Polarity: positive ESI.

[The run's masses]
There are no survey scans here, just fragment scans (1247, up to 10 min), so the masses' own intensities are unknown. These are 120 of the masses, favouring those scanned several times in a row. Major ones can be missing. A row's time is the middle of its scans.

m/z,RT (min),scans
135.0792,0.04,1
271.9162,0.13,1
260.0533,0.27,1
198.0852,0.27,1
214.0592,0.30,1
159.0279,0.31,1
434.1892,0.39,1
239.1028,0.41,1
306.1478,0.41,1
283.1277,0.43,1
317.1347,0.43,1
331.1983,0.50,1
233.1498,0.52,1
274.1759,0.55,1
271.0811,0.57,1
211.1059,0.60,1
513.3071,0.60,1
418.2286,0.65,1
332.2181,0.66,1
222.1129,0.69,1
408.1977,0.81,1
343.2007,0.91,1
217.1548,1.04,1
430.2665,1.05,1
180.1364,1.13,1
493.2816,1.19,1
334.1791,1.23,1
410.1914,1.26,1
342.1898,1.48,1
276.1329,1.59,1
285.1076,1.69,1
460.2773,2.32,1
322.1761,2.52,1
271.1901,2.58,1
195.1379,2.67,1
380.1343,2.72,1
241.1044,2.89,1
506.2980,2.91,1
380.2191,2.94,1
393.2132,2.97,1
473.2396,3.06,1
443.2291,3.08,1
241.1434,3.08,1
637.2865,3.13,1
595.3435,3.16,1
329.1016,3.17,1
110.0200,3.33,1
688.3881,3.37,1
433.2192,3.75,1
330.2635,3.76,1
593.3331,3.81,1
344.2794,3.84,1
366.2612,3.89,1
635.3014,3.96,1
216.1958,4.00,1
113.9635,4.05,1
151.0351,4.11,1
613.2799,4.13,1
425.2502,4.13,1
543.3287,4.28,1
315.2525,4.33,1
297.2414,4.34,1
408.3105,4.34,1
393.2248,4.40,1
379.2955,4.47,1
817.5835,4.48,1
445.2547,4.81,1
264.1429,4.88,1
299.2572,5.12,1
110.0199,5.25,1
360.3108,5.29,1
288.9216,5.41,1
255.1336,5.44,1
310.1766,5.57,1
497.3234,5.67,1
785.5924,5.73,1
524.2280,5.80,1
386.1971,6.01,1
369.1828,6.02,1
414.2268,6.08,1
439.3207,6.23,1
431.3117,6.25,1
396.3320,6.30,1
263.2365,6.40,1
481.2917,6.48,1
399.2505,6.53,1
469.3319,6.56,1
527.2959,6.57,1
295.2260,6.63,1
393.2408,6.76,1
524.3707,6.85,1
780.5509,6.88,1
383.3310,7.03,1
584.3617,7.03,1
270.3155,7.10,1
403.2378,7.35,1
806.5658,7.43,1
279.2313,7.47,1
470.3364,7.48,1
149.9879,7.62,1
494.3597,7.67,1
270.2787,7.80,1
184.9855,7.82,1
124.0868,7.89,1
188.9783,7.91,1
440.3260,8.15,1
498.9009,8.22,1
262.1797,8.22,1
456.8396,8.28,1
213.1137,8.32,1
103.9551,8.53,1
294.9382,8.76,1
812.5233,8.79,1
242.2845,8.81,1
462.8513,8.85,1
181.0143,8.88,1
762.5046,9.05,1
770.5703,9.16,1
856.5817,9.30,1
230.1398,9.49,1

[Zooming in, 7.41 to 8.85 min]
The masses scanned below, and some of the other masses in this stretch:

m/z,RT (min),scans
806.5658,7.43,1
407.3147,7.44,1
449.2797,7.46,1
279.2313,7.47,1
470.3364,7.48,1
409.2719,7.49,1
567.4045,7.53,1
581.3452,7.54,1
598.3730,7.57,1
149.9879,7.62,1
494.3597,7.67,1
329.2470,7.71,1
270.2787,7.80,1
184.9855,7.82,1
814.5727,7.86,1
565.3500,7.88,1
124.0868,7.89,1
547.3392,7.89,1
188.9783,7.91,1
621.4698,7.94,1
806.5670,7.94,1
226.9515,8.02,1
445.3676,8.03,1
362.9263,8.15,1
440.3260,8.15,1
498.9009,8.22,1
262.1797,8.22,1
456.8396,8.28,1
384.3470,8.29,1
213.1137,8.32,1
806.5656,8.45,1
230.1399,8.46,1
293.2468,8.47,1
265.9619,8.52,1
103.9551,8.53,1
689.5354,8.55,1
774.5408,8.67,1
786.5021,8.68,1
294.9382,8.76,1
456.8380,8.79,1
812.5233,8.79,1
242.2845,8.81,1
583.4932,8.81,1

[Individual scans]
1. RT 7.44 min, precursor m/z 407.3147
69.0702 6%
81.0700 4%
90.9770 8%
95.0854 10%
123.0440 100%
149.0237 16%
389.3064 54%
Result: C25H43O4+; most likely C25H42O4 as [M+H]+. No structure assigned.
Peak assignments:
- 69.0702 = C5H9+
- 81.0700 = C6H9+
- 95.0854 = C7H11+
- 123.0440 = C7H7O2+
- 149.0237 = C8H5O3+
- 389.3064 = C25H41O3+ (H2O lost)

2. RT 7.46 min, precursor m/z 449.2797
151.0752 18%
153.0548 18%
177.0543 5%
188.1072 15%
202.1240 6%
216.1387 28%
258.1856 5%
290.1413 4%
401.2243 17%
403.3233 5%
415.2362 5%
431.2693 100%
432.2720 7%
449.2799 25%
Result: Ion formula C28H37N2O3+; adduct and structure open.
Peak assignments:
- 151.0752 = C9H11O2+
- 153.0548 = C8H9O3+
- 177.0543 = C10H9O3+
- 188.1072 = C12H14NO+
- 216.1387 = C14H18NO+
- 258.1856 = C17H24NO+
- 401.2243 = C26H29N2O2+
- 415.2362 = C27H31N2O2+
- 431.2693 = C28H35N2O2+ (H2O lost)
- 449.2799 = C28H37N2O3+ precursor

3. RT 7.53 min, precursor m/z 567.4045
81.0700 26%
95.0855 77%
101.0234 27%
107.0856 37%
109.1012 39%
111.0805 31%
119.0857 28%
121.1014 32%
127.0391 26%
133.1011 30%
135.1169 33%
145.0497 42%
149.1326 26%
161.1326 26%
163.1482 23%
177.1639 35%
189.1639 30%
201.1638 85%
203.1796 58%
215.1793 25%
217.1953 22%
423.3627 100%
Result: Ion formula C36H55O5+; adduct and structure open. Class: Prenol lipids.
Peak assignments:
- 81.0700 = C6H9+
- 95.0855 = C7H11+
- 101.0234 = C4H5O3+
- 107.0856 = C8H11+
- 109.1012 = C8H13+
- 111.0805 = C7H11O+
- 119.0857 = C9H11+
- 121.1014 = C9H13+
- 127.0391 = C6H7O3+
- 133.1011 = C10H13+
- 135.1169 = C10H15+
- 145.0497 = C6H9O4+
- 149.1326 = C11H17+
- 161.1326 = C12H17+
- 163.1482 = C12H19+
- 177.1639 = C13H21+
- 189.1639 = C14H21+
- 201.1638 = C15H21+
- 203.1796 = C15H23+
- 215.1793 = C16H23+
- 217.1953 = C16H25+
- 423.3627 = C30H47O+

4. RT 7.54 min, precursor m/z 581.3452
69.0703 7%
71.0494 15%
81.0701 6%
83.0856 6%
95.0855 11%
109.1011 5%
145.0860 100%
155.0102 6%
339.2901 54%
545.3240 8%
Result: C28H54O10P+; most likely C28H53O10P as [M+H]+. No structure assigned. Class: Glycerophospholipids.
Peak assignments:
- 69.0703 = C5H9+
- 71.0494 = C4H7O+
- 81.0701 = C6H9+
- 83.0856 = C6H11+
- 95.0855 = C7H11+
- 109.1011 = C8H13+
- 145.0860 = C7H13O3+
- 155.0102 = C3H8O5P+
- 339.2901 = C21H39O3+
- 545.3240 = C28H50O8P+ (2 H2O lost)

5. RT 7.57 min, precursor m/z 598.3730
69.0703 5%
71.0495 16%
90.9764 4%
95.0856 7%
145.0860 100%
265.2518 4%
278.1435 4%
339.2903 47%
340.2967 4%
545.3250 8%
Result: Comes out with scan 4, and together they fit one molecule, C28H53O10P, as [M+H]+ there and [M+NH4]+ here. That would make the ion C28H57NO10P+.
Peak assignments:
- 69.0703 = C5H9+
- 71.0495 = C4H7O+
- 95.0856 = C7H11+
- 145.0860 = C7H13O3+
- 265.2518 = C18H33O+
- 339.2903 = C21H39O3+
- 545.3250 = C28H50O8P+ (2 H2O + NH3 lost)

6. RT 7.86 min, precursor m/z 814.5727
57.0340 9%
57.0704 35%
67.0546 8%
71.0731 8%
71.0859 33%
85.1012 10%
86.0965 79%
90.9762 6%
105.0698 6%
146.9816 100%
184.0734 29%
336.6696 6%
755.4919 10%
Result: Tentatively the lipid PC O-38:6 (C46H82NO7P, [M+Na]+).
Peak assignments:
- 57.0340 = C3H5O+
- 57.0704 = C4H9+
- 67.0546 = C5H7+
- 71.0859 = C5H11+
- 85.1012 = C6H13+
- 86.0965 = C5H12N+
- 105.0698 = C8H9+
- 146.9816 = C2H5NaO4P+

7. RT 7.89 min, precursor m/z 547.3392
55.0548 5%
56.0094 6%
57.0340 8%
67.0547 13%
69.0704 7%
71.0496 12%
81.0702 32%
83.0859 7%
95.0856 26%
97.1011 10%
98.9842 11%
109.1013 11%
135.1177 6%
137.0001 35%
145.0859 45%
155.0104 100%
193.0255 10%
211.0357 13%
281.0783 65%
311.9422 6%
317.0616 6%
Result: C28H52O8P+; most likely C28H51O8P as [M+H]+. No structure assigned. Class: Glycerophospholipids.
Peak assignments:
- 55.0548 = C4H7+
- 57.0340 = C3H5O+
- 67.0547 = C5H7+
- 69.0704 = C5H9+
- 71.0496 = C4H7O+
- 81.0702 = C6H9+
- 83.0859 = C6H11+
- 95.0856 = C7H11+
- 97.1011 = C7H13+
- 98.9842 = H4O4P+
- 109.1013 = C8H13+
- 135.1177 = C10H15+
- 137.0001 = C3H6O4P+
- 145.0859 = C7H13O3+
- 155.0104 = C3H8O5P+
- 193.0255 = C6H10O5P+
- 211.0357 = C6H12O6P+
- 281.0783 = C10H18O7P+

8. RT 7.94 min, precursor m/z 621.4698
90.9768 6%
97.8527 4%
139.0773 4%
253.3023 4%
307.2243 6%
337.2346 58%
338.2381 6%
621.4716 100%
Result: Ion formula probably C35H66NaO7+.
Peak assignments:
- 307.2243 = C17H32NaO3+
- 337.2346 = C18H34NaO4+
- 621.4716 = C35H66NaO7+ precursor

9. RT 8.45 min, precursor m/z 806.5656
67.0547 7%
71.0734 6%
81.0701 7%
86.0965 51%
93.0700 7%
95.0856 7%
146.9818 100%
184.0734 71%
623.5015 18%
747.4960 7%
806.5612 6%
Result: C44H82NNaO8P+; most likely C44H82NO8P as [M+Na]+. No structure assigned. Class: Glycerophospholipids.
Peak assignments:
- 67.0547 = C5H7+
- 81.0701 = C6H9+
- 86.0965 = C5H12N+
- 93.0700 = C7H9+
- 95.0856 = C7H11+
- 146.9818 = C2H5NaO4P+
- 747.4960 = C41H73NaO8P+ (C3H9N lost)
- 806.5612 = C44H82NNaO8P+ precursor

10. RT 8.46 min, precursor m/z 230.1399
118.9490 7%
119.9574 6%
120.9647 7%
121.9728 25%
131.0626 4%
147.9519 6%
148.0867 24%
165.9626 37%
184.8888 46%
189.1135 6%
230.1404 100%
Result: Ion formula probably C12H16N5+. Another ion of the same compound would help confirm this.

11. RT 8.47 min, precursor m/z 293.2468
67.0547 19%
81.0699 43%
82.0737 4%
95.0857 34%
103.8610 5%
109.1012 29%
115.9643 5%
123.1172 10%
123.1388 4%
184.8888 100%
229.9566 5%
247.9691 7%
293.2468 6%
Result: Ion formula C19H33O2+; adduct and structure open.
Peak assignments:
- 67.0547 = C5H7+
- 81.0699 = C6H9+
- 95.0857 = C7H11+
- 109.1012 = C8H13+
- 123.1172 = C9H15+
- 293.2468 = C19H33O2+ precursor

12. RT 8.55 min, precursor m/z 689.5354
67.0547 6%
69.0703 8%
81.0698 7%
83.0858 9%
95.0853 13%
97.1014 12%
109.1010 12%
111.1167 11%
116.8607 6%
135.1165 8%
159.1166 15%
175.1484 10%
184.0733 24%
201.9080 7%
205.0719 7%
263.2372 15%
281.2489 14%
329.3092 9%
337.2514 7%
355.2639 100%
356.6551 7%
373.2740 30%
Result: Ranked ion formulas (unconfirmed): C42H73O7+, score 0.83. The first would be C42H72O7 as [M+H]+. If C42H73O7+: peaks explained: 373.2740 C24H37O3+, 355.2639 C24H35O2+, 337.2514 C24H33O+, 281.2489 C18H33O2+, 263.2372 C18H31O+, 205.0719 C8H13O6+, 175.1484 C13H19+, 159.1166 C12H15+, 135.1165 C10H15+, 111.1167 C8H15+, 109.1010 C8H13+, 97.1014 C7H13+, 95.0853 C7H11+, 83.0858 C6H11+, 81.0698 C6H9+, 69.0703 C5H9+, 67.0547 C5H7+. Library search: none.

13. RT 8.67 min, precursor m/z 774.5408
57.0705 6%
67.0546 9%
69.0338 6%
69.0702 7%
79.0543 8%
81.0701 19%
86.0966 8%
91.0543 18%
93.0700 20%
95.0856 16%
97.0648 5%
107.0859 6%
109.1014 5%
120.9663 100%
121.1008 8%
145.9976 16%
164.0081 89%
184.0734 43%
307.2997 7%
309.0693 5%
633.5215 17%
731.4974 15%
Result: Ion formula probably C43H78NNaO7P+. Class: Glycerophospholipids.
Peak assignments:
- 57.0705 = C4H9+
- 67.0546 = C5H7+
- 69.0338 = C4H5O+
- 69.0702 = C5H9+
- 79.0543 = C6H7+
- 81.0701 = C6H9+
- 86.0966 = C5H12N+
- 91.0543 = C7H7+
- 93.0700 = C7H9+
- 95.0856 = C7H11+
- 97.0648 = C6H9O+
- 107.0859 = C8H11+
- 109.1014 = C8H13+
- 121.1008 = C9H13+
- 145.9976 = C2H6NNaO3P+
- 164.0081 = C2H8NNaO4P+
- 307.2997 = C21H39O+
- 633.5215 = C41H70NaO3+
- 731.4974 = C41H73NaO7P+ (C2H5N lost)

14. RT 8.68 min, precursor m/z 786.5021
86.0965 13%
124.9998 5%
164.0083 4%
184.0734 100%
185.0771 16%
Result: Ion formula probably C43H74NNaO8P+. Class: Glycerophospholipids. Another ion of the same compound would help confirm this.
Peak assignments:
- 86.0965 = C5H12N+
- 164.0083 = C2H8NNaO4P+

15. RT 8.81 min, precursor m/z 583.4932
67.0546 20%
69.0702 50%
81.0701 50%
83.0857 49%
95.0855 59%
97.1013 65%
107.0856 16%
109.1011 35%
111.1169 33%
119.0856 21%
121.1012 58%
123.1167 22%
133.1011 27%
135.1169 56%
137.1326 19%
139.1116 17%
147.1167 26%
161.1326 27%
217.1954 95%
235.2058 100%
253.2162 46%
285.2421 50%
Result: Ranked ion formulas (unconfirmed): C35H67O6+, score 0.87. The first would be C35H66O6 as [M+H]+. If C35H67O6+: assigned ions: 285.2421 C17H33O3+, 253.2162 C16H29O2+, 235.2058 C16H27O+, 217.1954 C16H25+, 161.1326 C12H17+, 147.1167 C11H15+, 139.1116 C9H15O+, 137.1326 C10H17+, 135.1169 C10H15+, 133.1011 C10H13+, 123.1167 C9H15+, 121.1012 C9H13+, 119.0856 C9H11+, 111.1169 C8H15+, 109.1011 C8H13+, 107.0856 C8H11+, 97.1013 C7H13+, 95.0855 C7H11+, 83.0857 C6H11+, 81.0701 C6H9+, 69.0702 C5H9+, 67.0546 C5H7+. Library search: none.

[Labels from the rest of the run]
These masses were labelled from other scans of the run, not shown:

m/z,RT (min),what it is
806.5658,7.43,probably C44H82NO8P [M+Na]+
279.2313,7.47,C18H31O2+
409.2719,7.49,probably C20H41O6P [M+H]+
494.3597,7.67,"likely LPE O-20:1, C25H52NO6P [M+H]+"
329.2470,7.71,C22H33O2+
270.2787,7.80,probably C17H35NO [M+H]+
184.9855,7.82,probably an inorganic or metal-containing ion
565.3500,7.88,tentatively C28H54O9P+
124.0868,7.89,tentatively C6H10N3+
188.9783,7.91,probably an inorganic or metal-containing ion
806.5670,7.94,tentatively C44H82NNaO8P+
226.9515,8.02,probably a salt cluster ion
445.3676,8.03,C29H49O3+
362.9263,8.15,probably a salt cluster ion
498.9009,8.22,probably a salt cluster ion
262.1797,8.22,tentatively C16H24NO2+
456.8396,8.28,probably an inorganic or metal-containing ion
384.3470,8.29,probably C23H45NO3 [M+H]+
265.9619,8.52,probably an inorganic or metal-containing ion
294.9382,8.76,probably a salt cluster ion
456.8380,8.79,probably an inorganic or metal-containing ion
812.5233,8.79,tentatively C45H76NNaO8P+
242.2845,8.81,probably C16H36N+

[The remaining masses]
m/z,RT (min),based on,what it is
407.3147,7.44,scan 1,probably C25H42O4 [M+H]+
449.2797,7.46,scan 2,C28H37N2O3+
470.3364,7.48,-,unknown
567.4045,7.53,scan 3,C36H55O5+
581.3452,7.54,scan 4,probably C28H53O10P [M+H]+
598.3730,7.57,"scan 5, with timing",probably [M+NH4]+ of the molecule that gives 581.3452 (C28H53O10P)
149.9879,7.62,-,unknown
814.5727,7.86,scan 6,"tentatively PC O-38:6, C46H82NO7P [M+Na]+"
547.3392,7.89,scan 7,probably C28H51O8P [M+H]+
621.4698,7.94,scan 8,tentatively C35H66NaO7+
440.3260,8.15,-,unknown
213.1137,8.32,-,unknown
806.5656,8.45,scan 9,probably C44H82NO8P [M+Na]+
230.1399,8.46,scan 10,tentatively C12H16N5+
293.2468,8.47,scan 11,C19H33O2+
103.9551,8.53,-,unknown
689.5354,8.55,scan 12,unknown
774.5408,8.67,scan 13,tentatively C43H78NNaO7P+
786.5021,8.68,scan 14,tentatively C43H74NNaO8P+
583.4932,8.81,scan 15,unknown

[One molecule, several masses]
- At 7.54 min, 2 masses probably come from one molecule, C28H53O10P: 581.3452 [M+H]+ and 598.3730 [M+NH4]+.